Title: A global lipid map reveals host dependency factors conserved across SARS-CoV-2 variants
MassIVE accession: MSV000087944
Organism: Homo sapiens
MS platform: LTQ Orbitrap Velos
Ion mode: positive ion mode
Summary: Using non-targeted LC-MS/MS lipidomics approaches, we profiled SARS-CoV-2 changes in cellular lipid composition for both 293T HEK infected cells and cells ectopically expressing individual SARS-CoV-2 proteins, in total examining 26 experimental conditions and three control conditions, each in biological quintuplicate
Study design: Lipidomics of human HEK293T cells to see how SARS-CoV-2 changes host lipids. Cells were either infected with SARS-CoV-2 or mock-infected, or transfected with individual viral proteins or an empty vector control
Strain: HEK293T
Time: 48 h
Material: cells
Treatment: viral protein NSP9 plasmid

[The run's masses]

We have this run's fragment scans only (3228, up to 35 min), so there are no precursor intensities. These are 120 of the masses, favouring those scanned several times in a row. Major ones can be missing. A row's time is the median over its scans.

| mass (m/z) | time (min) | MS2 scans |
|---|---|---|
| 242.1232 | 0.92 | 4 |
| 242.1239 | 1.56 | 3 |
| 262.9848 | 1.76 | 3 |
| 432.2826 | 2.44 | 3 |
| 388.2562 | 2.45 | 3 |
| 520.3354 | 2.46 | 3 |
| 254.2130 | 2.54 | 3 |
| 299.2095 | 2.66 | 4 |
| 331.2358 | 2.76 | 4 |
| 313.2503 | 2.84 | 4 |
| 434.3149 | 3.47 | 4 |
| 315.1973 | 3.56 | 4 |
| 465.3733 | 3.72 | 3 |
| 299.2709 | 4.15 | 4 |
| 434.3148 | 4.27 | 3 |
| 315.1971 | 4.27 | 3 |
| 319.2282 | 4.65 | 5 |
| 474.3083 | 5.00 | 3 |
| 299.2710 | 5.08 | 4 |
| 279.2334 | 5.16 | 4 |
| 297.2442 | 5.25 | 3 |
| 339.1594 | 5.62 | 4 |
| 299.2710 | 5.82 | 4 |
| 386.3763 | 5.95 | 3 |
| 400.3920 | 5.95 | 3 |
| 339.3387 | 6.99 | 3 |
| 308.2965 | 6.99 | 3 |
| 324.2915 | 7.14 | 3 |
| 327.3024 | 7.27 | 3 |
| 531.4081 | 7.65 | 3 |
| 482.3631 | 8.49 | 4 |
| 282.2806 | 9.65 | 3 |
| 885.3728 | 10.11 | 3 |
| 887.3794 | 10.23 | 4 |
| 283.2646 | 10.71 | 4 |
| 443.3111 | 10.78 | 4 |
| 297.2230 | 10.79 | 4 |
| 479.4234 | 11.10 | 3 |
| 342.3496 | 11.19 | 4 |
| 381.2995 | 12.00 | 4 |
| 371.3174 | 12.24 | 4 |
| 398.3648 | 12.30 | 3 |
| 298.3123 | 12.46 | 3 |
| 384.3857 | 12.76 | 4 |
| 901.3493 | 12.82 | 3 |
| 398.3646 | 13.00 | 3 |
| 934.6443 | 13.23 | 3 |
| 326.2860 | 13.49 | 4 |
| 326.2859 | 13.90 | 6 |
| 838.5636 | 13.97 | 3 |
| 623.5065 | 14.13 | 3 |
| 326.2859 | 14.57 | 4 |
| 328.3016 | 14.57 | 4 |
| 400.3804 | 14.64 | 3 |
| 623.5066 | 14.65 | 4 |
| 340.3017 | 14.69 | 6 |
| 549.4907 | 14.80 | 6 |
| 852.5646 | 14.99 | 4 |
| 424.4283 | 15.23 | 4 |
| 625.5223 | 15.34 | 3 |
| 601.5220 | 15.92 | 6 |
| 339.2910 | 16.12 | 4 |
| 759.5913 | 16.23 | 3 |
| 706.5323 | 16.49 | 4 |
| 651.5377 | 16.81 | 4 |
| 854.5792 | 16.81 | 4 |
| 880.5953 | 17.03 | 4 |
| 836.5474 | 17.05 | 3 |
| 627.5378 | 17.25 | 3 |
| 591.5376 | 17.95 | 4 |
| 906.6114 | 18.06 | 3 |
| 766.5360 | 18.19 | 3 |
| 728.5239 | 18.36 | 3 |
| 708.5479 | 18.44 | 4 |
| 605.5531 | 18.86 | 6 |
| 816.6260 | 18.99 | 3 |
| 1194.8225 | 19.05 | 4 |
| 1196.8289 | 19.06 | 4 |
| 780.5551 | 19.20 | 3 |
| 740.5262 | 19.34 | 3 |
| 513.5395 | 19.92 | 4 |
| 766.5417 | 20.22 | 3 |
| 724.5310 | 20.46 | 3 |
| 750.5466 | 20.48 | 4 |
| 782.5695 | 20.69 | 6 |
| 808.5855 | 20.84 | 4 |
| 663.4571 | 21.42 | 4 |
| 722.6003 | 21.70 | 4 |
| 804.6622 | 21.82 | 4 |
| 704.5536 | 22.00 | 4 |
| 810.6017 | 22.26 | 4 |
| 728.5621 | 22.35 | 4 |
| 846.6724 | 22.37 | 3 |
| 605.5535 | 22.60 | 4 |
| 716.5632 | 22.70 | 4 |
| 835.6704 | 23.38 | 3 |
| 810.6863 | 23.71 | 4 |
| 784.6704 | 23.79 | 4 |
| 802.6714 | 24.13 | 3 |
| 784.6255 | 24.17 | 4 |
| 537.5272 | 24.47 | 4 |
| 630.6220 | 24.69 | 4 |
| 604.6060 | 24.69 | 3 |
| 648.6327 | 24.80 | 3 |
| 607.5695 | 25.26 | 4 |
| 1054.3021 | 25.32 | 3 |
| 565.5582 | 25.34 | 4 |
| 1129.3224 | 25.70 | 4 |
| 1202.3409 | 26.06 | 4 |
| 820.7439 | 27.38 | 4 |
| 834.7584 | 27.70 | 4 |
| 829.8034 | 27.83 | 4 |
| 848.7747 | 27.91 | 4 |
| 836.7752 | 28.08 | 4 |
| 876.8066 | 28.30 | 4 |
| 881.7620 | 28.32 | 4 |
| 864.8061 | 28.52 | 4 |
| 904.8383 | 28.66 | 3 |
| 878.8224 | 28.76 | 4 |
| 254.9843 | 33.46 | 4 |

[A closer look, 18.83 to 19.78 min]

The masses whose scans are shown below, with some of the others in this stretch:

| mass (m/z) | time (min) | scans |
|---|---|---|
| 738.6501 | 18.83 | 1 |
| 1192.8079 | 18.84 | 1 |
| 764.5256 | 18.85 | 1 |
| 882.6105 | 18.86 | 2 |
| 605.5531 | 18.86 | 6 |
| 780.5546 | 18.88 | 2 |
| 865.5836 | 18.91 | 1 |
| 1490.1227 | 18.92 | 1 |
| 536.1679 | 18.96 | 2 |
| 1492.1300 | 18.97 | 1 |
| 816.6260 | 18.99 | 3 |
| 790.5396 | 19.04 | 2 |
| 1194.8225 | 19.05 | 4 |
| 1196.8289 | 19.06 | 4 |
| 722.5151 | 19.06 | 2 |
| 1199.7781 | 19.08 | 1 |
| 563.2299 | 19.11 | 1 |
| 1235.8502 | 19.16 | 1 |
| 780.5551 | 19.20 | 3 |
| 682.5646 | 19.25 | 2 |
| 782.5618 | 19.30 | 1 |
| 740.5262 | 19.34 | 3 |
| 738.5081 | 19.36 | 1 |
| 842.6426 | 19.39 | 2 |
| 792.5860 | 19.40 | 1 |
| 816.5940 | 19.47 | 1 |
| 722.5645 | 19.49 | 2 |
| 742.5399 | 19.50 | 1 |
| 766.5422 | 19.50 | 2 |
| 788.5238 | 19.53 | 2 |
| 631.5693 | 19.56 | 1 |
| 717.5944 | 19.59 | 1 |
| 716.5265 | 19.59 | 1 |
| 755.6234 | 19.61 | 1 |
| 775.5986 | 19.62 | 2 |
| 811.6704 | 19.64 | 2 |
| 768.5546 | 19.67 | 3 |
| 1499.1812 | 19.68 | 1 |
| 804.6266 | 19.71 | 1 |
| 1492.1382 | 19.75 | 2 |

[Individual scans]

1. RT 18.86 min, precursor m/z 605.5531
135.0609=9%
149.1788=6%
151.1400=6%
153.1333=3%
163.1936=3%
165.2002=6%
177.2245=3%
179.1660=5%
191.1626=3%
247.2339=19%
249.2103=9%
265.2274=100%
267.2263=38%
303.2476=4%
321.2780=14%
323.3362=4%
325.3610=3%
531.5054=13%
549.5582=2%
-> Tentative composition C39H73O4+. This scan alone may not settle the call. Much of the strong signal is not assigned to this ion.

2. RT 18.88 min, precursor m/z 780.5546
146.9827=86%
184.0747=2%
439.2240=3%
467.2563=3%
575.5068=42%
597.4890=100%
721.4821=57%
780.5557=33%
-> C42H80NNaO8P+; most likely C42H80NO8P as [M+Na]+. No structure assigned. (p = 0.83). Class: Glycerophospholipids.
Assigned peaks:
- 146.9827 C2H5NaO4P+
- 575.5068 C37H67O4+
- 721.4821 C39H71NaO8P+ loss of C3H9N
- 780.5557 precursor

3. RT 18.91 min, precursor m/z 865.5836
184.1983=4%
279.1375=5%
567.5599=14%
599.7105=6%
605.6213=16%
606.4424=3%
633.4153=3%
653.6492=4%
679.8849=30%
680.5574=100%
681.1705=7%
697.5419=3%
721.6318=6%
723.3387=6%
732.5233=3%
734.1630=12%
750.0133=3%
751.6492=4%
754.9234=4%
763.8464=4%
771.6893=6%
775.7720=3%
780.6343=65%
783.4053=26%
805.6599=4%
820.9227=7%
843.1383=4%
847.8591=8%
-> Tentative composition C45H86O13P+. Another ion of the same compound would help confirm this. Much of the strong signal is not assigned to this ion.

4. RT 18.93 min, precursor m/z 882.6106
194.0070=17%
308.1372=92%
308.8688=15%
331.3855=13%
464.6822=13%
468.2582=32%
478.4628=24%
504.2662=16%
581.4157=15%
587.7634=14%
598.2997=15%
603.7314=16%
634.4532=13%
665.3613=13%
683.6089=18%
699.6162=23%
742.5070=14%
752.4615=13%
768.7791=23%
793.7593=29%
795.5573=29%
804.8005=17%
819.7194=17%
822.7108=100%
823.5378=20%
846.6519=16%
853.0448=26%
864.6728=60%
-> Tentative composition C45H89NO13P+. Another ion of the same compound would help confirm this.

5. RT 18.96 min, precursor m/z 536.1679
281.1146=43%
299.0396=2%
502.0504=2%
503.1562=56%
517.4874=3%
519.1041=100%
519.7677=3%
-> Reads as siloxane background ion. This scan alone may not settle the call. (p = 0.93)

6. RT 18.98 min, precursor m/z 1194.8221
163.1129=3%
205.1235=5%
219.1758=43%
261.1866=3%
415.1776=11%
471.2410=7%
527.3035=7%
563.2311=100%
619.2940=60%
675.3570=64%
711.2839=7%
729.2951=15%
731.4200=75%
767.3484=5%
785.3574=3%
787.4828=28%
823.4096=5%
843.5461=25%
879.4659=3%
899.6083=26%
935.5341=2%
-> Tentative composition C73H112NO12+. (p = 0.35).
Assigned peaks:
- 205.1235 C13H17O2+
- 219.1758 C15H23O+
- 415.1776 C23H27O7+
- 471.2410 C27H35O7+
- 675.3570 C40H51O9+
- 729.2951 C41H45O12+
- 731.4200 C44H59O9+
- 787.4828 C48H67O9+
- 843.5461 C52H75O9+
- 899.6083 C56H83O9+

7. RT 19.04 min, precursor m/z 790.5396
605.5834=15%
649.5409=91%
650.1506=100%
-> Tentative composition C43H78NNaO8P+.

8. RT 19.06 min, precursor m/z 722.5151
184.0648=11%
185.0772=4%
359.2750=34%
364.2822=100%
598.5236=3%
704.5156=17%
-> Ion formula C41H73NO7P+; adduct and structure open. This scan alone may not settle the call.

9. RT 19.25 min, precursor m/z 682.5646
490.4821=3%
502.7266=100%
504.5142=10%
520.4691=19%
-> Reads as inorganic or metal-containing ion. (p = 0.80)

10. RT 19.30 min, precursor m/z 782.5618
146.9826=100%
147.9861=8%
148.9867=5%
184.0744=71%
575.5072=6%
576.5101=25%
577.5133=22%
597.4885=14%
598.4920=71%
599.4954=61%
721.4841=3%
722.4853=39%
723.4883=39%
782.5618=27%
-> Likely the lipid PC O-34:3;O (C42H80NO8P, [M+Na]+). What was isolated is the M+2 isotope of that ion. (p = 0.71)

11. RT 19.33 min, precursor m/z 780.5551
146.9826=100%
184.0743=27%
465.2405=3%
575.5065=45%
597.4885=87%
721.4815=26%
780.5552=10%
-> C42H80NNaO8P+; most likely C42H80NO8P as [M+Na]+. No structure assigned. (p = 0.83). Class: Glycerophospholipids.
Assigned peaks:
- 146.9826 C2H5NaO4P+
- 721.4815 C39H71NaO8P+ loss of C3H9N
- 780.5552 precursor

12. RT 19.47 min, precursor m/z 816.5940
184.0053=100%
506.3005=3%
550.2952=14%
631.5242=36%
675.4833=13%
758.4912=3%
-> Tentative composition C48H83NO7P+. This scan alone may not settle the call. Much of the strong signal is not assigned to this ion.

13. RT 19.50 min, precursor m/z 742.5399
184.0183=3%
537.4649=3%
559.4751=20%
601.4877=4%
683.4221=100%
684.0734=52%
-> Tentative composition C39H78NNaO8P+. This scan alone may not settle the call. Much of the strong signal is not assigned to this ion.

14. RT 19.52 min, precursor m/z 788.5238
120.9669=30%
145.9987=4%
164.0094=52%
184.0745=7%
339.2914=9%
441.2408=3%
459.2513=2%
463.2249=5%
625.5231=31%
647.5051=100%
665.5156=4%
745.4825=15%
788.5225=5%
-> Tentative composition C43H76NNaO8P+. (p = 0.84). Class: Glycerophospholipids.
Assigned peaks:
- 164.0094 C2H8NNaO4P+
- 339.2914 C21H39O3+
- 463.2249 C23H37NaO6P+
- 625.5231 C41H69O4+
- 745.4825 C41H71NaO8P+ loss of C2H5N
- 788.5225 precursor

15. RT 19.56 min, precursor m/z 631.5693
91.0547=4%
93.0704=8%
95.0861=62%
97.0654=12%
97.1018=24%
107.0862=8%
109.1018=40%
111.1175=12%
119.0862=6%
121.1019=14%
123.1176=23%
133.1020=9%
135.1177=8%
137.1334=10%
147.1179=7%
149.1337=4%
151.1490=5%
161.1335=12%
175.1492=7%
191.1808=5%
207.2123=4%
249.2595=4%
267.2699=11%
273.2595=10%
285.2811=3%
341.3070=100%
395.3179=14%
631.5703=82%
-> C41H75O4+; most likely C41H76O5 as [M+H-H2O]+. No structure assigned. (p = 0.91). Class: Glycerolipids.
Assigned peaks:
- 93.0704 C7H9+
- 95.0861 C7H11+
- 97.0654 C6H9O+
- 97.1018 C7H13+
- 107.0862 C8H11+
- 109.1018 C8H13+
- 111.1175 C8H15+
- 119.0862 C9H11+
- 121.1019 C9H13+
- 123.1176 C9H15+
- 133.1020 C10H13+
- 135.1177 C10H15+
- 137.1334 C10H17+
- 147.1179 C11H15+
- 151.1490 C11H19+
- 161.1335 C12H17+
- 175.1492 C13H19+
- 191.1808 C14H23+
- 207.2123 C15H27+
- 267.2699 C18H35O+
- 273.2595 C20H33+
- 341.3070 C21H41O3+
- 395.3179 C24H43O4+
- 631.5703 precursor

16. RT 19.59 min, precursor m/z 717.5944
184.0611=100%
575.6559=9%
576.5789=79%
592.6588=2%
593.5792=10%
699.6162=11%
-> Ion formula C40H82N2O6P+; adduct and structure open.

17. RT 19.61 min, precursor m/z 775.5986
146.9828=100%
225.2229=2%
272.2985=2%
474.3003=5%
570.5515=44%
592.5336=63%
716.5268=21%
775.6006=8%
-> Tentative composition C42H84N2O8P+. (p = 0.89). Class: Glycerophospholipids. This scan alone may not settle the call.
Assigned peaks:
- 474.3003 C24H45NO6P+
- 592.5336 C37H70NO4+
- 716.5268 C39H75NO8P+ loss of C3H9N
- 775.6006 precursor

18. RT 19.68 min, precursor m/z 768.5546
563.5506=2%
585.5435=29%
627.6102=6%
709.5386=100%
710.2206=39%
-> Tentative composition C41H80NNaO8P+. This scan alone may not settle the call.

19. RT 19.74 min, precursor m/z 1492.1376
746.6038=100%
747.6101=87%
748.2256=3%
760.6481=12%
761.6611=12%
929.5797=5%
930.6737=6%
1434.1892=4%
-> Tentative composition C82H161N2O16P2+. Another ion of the same compound would help confirm this. Much of the strong signal is not assigned to this ion.

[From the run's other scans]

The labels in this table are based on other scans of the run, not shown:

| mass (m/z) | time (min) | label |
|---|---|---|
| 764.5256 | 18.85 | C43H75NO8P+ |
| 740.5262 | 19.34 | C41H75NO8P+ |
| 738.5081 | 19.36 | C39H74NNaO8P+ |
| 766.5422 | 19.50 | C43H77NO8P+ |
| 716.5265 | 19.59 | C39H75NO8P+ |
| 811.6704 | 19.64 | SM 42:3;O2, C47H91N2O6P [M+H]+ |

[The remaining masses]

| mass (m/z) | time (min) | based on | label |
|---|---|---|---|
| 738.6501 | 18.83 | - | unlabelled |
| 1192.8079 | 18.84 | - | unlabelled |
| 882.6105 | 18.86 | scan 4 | tentatively C45H89NO13P+ |
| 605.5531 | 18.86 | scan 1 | tentatively C39H73O4+ (the spectrum may be mixed) |
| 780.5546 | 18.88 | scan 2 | probably C42H80NO8P [M+Na]+ |
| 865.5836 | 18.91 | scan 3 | tentatively C45H86O13P+ (the spectrum may be mixed) |
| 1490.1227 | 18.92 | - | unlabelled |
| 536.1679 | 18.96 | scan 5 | probably a siloxane background ion |
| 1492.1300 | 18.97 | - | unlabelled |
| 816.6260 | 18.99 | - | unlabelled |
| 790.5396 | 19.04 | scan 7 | tentatively C43H78NNaO8P+ |
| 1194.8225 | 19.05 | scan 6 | tentatively C73H112NO12+ |
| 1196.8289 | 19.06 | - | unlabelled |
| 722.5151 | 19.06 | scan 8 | probably C41H73NO7P+ |
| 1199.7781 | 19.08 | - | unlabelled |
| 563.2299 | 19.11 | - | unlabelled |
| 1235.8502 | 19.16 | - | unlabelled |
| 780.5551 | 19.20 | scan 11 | probably C42H80NO8P [M+Na]+ |
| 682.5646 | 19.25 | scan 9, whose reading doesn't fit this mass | unlabelled |
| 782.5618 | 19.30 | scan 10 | perhaps an isotope peak of C42H80NNaO8P+ |
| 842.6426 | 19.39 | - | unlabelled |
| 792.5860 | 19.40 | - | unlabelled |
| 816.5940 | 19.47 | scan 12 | tentatively C48H83NO7P+ (the spectrum may be mixed) |
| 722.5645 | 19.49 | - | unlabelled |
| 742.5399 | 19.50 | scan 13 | tentatively C39H78NNaO8P+ (the spectrum may be mixed) |
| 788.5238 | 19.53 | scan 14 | tentatively C43H76NNaO8P+ |
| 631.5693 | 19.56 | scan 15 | probably C41H76O5 [M+H-H2O]+ |
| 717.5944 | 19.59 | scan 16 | probably C40H82N2O6P+ |
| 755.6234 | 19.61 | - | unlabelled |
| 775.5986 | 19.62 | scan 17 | tentatively C42H84N2O8P+ |
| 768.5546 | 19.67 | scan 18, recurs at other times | tentatively C41H80NNaO8P+ (perhaps background, or a peak's tail) |
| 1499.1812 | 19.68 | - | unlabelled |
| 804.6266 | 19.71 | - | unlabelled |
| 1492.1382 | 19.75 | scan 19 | tentatively C82H161N2O16P2+ (the spectrum may be mixed) |